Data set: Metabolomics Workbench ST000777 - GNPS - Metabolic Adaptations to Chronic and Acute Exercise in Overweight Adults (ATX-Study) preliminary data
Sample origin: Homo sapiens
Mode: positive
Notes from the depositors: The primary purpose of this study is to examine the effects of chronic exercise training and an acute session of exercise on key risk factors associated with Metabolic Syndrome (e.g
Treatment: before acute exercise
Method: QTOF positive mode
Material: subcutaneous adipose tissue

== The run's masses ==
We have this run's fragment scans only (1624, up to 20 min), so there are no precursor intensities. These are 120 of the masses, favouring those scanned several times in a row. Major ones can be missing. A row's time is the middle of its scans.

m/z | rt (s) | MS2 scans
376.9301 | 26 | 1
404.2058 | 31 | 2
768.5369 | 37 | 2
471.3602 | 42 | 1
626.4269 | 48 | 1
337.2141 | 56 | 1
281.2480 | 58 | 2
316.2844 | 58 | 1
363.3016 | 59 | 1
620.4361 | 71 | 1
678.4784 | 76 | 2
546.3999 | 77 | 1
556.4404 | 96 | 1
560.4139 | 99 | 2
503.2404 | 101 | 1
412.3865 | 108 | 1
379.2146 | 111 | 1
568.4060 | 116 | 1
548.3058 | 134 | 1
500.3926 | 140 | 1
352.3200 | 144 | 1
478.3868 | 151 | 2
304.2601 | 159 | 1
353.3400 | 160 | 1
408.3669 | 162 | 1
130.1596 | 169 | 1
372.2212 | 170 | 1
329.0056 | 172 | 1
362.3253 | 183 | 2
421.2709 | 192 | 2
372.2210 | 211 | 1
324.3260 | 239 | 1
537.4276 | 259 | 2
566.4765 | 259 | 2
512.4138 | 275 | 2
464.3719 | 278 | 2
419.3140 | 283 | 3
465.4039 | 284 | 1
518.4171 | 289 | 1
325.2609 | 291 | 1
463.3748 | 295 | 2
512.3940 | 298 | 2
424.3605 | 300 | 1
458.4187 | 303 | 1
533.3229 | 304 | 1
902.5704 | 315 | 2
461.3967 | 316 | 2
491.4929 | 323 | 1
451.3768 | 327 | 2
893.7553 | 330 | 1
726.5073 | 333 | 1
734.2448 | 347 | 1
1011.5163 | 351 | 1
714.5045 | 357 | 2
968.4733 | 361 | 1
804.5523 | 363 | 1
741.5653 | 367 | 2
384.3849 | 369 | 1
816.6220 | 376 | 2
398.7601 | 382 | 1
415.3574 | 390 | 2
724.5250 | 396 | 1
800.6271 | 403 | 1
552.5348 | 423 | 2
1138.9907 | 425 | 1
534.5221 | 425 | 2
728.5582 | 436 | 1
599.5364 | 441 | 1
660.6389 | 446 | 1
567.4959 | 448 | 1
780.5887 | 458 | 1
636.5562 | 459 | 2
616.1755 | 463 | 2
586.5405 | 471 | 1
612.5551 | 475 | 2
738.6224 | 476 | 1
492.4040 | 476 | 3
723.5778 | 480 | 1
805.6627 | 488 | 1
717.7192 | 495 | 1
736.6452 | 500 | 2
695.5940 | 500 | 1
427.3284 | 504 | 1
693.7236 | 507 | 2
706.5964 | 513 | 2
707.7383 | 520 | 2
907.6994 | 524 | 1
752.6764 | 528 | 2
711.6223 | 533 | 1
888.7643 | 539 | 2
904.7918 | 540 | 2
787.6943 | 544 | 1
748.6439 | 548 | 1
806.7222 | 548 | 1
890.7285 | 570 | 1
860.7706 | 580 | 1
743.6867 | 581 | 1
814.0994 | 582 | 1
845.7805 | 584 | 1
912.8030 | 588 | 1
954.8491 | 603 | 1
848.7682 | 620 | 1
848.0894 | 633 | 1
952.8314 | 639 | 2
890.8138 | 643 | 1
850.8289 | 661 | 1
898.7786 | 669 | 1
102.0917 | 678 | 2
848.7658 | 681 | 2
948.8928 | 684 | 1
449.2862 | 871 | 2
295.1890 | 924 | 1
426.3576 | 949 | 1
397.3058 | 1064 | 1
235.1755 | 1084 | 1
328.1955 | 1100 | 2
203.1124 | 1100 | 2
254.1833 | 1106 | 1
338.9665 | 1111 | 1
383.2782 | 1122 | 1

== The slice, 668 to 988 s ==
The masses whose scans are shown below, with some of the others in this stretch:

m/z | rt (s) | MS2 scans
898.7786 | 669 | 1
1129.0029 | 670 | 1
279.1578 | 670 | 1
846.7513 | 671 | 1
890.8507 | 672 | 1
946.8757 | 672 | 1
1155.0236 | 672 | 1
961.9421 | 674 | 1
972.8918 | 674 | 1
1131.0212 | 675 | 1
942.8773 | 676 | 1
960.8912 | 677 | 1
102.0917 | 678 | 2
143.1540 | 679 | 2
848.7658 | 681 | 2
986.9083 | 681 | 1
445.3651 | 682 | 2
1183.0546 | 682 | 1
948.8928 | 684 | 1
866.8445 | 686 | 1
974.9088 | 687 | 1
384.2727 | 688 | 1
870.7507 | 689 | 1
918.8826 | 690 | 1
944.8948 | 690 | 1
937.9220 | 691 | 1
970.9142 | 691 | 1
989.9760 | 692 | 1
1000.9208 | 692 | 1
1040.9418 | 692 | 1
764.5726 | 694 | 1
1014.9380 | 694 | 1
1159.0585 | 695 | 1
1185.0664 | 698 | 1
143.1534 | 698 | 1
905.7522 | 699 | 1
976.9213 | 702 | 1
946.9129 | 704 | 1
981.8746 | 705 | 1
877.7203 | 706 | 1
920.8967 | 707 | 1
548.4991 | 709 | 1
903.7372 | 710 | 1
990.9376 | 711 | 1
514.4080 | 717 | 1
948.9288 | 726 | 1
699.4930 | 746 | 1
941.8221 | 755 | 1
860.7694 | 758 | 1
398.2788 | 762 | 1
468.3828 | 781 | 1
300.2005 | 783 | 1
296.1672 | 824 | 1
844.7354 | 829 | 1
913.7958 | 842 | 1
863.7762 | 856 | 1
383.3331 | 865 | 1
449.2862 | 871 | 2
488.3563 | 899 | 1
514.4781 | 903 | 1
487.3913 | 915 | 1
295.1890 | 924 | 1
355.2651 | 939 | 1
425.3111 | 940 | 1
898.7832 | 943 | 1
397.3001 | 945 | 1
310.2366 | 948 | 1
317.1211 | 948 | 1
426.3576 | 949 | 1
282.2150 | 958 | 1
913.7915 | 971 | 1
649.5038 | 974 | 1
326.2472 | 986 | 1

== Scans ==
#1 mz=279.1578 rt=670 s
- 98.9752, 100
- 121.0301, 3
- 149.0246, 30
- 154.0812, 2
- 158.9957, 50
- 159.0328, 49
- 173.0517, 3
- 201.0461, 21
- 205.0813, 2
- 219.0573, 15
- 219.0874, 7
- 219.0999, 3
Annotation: Probably not a sample metabolite as such: calcium adduct ion, CaC10H27N2O4+. (p = 0.73)

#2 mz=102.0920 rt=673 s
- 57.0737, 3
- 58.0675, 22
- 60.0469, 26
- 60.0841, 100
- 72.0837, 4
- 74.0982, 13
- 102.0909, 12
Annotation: Tentative composition C5H12NO+.

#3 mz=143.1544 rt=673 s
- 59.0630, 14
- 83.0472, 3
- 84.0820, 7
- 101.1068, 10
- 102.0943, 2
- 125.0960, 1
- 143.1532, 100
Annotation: C8H19N2+; most likely C8H18N2 as [M+H]+. No structure assigned.

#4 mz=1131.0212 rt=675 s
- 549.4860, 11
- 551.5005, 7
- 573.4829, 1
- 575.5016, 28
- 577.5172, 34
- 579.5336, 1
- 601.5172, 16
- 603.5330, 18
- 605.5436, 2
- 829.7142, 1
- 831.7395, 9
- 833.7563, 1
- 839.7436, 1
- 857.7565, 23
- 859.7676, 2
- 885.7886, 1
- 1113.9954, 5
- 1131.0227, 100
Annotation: C71H136NO8+; most likely C71H132O8 as [M+NH4]+. No structure assigned.

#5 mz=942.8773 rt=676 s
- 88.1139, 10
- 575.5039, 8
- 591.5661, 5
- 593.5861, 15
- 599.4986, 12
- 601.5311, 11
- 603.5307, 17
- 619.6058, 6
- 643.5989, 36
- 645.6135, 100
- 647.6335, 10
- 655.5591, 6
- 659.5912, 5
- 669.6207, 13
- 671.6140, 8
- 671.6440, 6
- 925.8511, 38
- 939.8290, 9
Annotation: Tentative composition C61H116NO5+.
Annotated peaks:
575.5039 = C37H67O4+
593.5861 = C39H77O3+
603.5307 = C39H71O4+
619.6058 = C41H79O3+
643.5989 = C43H79O3+
645.6135 = C43H81O3+
647.6335 = C43H83O3+
669.6207 = C45H81O3+

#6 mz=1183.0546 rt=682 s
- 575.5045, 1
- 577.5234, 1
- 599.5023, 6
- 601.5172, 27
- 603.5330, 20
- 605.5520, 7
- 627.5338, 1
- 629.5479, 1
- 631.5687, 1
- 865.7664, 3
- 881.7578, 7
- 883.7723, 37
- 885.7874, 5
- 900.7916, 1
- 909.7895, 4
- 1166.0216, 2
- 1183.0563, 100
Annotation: C75H140NO8+; most likely C75H136O8 as [M+NH4]+. No structure assigned.

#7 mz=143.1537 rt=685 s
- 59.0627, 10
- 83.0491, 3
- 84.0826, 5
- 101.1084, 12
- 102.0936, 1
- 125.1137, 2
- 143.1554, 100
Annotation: C8H19N2+; most likely C8H18N2 as [M+H]+. No structure assigned.

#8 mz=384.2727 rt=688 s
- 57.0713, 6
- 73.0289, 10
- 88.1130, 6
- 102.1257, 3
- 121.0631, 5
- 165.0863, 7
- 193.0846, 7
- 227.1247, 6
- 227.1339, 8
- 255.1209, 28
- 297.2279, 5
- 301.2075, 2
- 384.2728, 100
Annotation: Fragments with one fitting formula: 88.1130 C5H14N+, 73.0289 C3H5O2+, 57.0713 C4H9+.

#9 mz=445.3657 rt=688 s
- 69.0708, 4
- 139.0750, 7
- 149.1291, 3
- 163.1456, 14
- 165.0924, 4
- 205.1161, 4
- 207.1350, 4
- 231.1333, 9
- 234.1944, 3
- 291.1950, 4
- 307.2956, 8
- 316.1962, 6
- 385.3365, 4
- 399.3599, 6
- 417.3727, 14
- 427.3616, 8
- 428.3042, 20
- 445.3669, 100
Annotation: Tentative composition C29H49O3+.

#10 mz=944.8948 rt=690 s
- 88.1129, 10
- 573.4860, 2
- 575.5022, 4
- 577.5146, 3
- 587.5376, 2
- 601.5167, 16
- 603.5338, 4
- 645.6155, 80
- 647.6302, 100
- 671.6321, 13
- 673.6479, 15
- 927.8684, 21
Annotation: Tentative composition C61H118NO5+.
Annotated peaks:
575.5022 = C37H67O4+
645.6155 = C43H81O3+
647.6302 = C43H83O3+
671.6321 = C45H83O3+
673.6479 = C45H85O3+
927.8684 = C61H115O5+ (loss of NH3)

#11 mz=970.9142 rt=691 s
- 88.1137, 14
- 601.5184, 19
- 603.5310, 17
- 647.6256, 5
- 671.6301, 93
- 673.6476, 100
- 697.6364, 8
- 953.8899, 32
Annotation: Tentative composition C63H120NO5+. This ion alone may not settle the call. (p = 0.81).
Annotated peaks:
601.5184 = C39H69O4+
603.5310 = C39H71O4+
671.6301 = C45H83O3+
673.6476 = C45H85O3+
953.8899 = C63H117O5+ (loss of NH3)

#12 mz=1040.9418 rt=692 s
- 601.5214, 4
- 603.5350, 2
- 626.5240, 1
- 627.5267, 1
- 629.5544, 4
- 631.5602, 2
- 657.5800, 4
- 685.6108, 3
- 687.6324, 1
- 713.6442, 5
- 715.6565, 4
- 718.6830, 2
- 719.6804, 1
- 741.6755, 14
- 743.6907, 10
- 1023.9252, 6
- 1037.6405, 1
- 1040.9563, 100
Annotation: Tentative composition C67H124NO6+.

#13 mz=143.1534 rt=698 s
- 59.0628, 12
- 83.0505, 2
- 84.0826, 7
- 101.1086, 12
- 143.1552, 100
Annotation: C8H19N2+; most likely C8H18N2 as [M+H]+. No structure assigned.

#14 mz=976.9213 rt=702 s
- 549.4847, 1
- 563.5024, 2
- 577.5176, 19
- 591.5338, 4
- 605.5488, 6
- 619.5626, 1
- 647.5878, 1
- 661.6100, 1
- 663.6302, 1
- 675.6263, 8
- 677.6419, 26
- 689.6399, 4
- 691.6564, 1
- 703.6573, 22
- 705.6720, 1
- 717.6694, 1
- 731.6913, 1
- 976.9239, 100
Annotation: [M+NH4]+ of TG 59:1, C62H118O6 (rule-based lipid annotation).
Annotated peaks:
549.4847 = C35H65O4+
563.5024 = C36H67O4+
577.5176 = C37H69O4+
591.5338 = C38H71O4+
605.5488 = C39H73O4+
619.5626 = C40H75O4+
675.6263 = C44H83O4+
677.6419 = C44H85O4+
689.6399 = C45H85O4+
703.6573 = C46H87O4+
731.6913 = C48H91O4+
976.9239 = C62H122NO6+ (precursor)

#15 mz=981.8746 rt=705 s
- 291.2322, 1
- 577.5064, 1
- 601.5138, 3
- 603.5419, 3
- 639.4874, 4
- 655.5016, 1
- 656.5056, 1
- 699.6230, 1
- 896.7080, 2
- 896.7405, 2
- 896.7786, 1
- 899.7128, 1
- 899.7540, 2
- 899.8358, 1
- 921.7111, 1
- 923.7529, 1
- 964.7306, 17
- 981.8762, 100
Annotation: Comes out with scan 14, and the two masses fit one molecule, C62H118O6, as [M+NH4]+ there and [M+Na]+ here. So this ion is probably C62H118NaO6+.

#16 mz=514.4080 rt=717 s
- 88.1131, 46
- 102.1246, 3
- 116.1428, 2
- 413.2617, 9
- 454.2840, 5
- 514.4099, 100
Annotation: Fragments with one fitting formula: 88.1131 C5H14N+. Candidate ion formulas, none certain: C29H56NO6+ 0.19.

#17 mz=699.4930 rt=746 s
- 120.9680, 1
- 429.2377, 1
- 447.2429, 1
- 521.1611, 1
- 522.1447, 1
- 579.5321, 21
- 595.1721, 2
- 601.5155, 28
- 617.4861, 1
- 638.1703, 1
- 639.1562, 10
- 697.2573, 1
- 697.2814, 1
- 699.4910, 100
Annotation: C37H73NaO8P+; most likely C37H73O8P as [M+Na]+. No structure assigned. (p = 0.81). Class: Glycerophospholipids.
Annotated peaks:
579.5321 = C35H72NaO4+ (loss of C2HO4P)
601.5155 = C37H70NaO4+ (loss of H3PO4)
699.4910 = C37H73NaO8P+ (precursor)

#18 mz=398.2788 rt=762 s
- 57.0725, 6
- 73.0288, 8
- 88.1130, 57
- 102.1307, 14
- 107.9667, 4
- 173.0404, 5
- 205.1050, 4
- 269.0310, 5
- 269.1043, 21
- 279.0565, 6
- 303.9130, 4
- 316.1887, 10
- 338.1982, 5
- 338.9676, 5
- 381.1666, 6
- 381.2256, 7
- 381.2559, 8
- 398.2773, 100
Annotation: Tentative composition C24H36N3O2+. (p = 0.54).
Annotated peaks:
73.0288 = C3H5O2+
88.1130 = C5H14N+
381.2559 = C24H33N2O2+ (loss of NH3)
398.2773 = C24H36N3O2+ (precursor)

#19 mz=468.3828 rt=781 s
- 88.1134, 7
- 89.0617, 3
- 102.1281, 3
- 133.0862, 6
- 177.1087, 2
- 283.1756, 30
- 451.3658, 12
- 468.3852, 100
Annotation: Fragments with one fitting formula: 102.1281 C6H16N+, 88.1134 C5H14N+.

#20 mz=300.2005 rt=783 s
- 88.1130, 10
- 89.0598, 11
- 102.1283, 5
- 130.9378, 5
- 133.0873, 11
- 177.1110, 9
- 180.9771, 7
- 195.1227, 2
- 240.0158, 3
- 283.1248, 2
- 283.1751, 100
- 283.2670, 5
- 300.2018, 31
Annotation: [M+NH4]+ of C12H26O7; probably Hexaethylene glycol, OCCOCCOCCOCCOCCOCCO or a near isomer. (p = 0.79). Class: Organooxygen compounds.
Possible structures for C12H26O7 [M+NH4]+ (probability):
Hexaethylene glycol, OCCOCCOCCOCCOCCOCCO (46%)
something else (54%)
Annotated peaks:
89.0598 = C4H9O2+
133.0873 = C6H13O3+
283.1751 = C12H27O7+ (loss of NH3)
300.2018 = C12H30NO7+ (precursor)

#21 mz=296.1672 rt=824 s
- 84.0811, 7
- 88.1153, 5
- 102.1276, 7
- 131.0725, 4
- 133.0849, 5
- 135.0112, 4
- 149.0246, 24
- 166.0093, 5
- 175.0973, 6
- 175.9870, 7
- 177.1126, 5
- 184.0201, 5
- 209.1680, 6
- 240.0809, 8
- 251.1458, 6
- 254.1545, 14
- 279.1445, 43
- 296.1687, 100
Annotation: Precursor loses CH3NO to 251.1458. Fragments with one fitting formula: 102.1276 C6H16N+, 84.0811 C5H10N+. Often a marker: 84.0811 (lysine or pipecolate immonium); isomers are possible.

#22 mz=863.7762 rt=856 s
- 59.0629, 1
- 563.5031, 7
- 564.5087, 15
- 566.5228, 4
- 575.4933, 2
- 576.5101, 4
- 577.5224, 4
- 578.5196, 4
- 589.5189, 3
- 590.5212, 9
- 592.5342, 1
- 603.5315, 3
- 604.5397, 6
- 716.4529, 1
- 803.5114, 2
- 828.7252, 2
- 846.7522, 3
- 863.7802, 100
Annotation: Precursor loses NH3 to 846.7522. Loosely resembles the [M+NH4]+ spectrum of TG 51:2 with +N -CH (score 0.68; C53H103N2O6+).

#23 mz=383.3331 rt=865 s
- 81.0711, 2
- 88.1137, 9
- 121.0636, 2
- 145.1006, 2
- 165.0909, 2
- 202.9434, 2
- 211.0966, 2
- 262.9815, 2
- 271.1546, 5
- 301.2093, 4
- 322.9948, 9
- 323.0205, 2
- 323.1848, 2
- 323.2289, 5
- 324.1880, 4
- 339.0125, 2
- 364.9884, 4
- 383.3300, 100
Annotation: Fragments with one fitting formula: 81.0711 C6H9+.

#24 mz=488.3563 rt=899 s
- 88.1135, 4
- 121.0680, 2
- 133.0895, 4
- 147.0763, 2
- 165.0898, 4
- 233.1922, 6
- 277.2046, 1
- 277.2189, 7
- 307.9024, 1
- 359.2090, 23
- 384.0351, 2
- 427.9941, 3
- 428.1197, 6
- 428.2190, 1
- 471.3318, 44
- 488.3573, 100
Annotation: [M+NH4]+ of C26H46O7; a weak lead is CC(C)(C)CC(C)(C)c1ccc(OCCOCCOCCOCCOCCOCCO)cc1 or something close to it. (p = 0.53). Class: Benzene and substituted derivatives.
Possible structures for C26H46O7 [M+NH4]+ (probability):
CC(C)(C)CC(C)(C)c1ccc(OCCOCCOCCOCCOCCOCCO)cc1 (45%)
something else (55%)
Annotated peaks:
233.1922 = C16H25O+
359.2090 = C18H31O7+ (loss of C8H19N)
471.3318 = C26H47O7+ (loss of NH3)
488.3573 = C26H50NO7+ (precursor)

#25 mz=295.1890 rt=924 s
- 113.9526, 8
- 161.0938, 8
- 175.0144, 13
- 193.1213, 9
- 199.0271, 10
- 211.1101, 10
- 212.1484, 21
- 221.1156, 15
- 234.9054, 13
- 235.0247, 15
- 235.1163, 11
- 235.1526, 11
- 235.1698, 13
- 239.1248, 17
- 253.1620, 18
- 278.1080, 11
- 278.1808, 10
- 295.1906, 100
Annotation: Precursor loses C2H4O2 to 235.1698.

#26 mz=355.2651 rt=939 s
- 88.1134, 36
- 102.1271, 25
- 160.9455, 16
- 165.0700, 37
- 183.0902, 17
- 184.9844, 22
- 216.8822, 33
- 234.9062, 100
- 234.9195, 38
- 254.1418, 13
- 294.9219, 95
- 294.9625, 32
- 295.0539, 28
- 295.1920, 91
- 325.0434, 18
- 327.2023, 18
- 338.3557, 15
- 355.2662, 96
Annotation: Fragments with one fitting formula: 102.1271 C6H16N+, 88.1134 C5H14N+.

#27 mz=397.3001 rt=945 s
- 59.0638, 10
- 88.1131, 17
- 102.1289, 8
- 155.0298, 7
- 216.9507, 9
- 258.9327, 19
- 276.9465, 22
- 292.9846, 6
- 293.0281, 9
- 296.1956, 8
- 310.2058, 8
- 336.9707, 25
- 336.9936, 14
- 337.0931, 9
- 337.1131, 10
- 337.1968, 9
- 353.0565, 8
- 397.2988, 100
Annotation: Fragments with one fitting formula: 102.1289 C6H16N+, 88.1131 C5H14N+.

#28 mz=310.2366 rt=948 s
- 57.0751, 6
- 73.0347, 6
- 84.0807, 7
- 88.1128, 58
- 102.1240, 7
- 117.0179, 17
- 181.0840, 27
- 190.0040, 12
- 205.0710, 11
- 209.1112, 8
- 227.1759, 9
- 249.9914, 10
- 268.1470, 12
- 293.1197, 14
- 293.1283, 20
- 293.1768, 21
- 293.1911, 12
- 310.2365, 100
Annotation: Tentative composition C18H32NO3+.

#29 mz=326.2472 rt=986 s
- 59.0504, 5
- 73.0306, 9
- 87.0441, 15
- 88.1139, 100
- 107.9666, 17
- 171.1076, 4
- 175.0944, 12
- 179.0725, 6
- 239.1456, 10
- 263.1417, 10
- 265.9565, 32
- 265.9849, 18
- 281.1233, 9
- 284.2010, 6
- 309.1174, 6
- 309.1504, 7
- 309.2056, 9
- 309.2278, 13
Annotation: Fragments with one fitting formula: 87.0441 C4H7O2+, 59.0504 C3H7O+.

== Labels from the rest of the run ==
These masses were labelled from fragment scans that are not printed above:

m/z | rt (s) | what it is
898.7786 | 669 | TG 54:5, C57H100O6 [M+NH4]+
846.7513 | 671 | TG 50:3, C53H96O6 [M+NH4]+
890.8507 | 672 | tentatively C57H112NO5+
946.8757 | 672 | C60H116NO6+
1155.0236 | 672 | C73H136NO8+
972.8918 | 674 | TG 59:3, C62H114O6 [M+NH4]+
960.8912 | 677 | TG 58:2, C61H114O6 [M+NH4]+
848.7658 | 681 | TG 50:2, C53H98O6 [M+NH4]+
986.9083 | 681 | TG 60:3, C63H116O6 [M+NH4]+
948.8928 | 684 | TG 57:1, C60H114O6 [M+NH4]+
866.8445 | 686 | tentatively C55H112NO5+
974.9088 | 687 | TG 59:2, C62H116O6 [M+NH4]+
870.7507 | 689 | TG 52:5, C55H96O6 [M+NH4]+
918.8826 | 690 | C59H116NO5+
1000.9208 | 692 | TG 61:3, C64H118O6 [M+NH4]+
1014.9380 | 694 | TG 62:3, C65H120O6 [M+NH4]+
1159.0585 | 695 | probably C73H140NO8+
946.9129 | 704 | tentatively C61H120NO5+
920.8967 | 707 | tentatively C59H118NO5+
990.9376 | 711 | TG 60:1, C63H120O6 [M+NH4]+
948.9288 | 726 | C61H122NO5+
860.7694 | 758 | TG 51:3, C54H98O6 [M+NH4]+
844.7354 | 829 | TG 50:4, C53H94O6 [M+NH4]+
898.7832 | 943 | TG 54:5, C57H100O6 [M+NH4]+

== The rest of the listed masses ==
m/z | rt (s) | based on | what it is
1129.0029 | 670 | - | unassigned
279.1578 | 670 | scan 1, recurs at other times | probably a calcium adduct ion (perhaps background, or a peak's tail)
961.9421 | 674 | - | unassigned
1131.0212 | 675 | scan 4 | probably C71H132O8 [M+NH4]+
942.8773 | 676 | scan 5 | tentatively C61H116NO5+
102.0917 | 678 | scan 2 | tentatively C5H12NO+
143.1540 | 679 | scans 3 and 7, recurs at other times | probably C8H18N2 [M+H]+ (perhaps background, or a peak's tail)
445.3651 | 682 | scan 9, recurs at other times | tentatively C29H49O3+ (perhaps background, or a peak's tail)
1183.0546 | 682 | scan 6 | probably C75H136O8 [M+NH4]+
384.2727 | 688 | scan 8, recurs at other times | unassigned (perhaps background, or a peak's tail)
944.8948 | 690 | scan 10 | tentatively C61H118NO5+
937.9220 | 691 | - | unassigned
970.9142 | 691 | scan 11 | tentatively C63H120NO5+
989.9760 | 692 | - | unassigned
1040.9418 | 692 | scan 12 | perhaps an isotope peak of C67H124NO6+
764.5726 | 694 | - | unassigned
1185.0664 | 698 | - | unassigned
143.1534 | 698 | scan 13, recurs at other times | probably C8H18N2 [M+H]+ (perhaps background, or a peak's tail)
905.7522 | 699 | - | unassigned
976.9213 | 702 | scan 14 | TG 59:1, C62H118O6 [M+NH4]+
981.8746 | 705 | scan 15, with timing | probably [M+Na]+ of the molecule that gives 976.9213 (TG 59:1)
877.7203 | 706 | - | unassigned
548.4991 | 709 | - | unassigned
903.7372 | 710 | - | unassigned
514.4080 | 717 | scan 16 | unassigned
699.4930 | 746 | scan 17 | probably C37H73O8P [M+Na]+
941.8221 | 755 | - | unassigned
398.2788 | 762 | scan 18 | tentatively C24H36N3O2+
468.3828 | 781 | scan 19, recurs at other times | unassigned (perhaps background, or a peak's tail)
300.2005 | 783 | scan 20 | likely Hexaethylene glycol or an isomer, C12H26O7 [M+NH4]+, usually a lab contaminant
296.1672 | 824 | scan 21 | unassigned
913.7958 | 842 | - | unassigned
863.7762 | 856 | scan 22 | unassigned
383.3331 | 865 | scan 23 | unassigned
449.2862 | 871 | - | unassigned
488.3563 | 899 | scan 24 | tentatively CC(C)(C)CC(C)(C)c1ccc(OCCOCCOCCOCCOCCOCCO)cc1 or an isomer, C26H46O7 [M+NH4]+, usually a lab contaminant
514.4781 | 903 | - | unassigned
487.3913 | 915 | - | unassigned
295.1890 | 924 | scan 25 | unassigned
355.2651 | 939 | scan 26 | unassigned
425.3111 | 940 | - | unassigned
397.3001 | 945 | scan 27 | unassigned
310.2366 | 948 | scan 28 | tentatively C18H32NO3+
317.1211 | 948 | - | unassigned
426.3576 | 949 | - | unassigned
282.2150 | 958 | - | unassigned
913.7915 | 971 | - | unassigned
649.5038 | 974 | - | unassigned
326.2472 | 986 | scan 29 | unassigned

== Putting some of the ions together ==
- At 702 s, 2 masses probably come from one molecule, TG 59:1 (C62H118O6): 976.9213 [M+NH4]+ and 981.8746 [M+Na]+.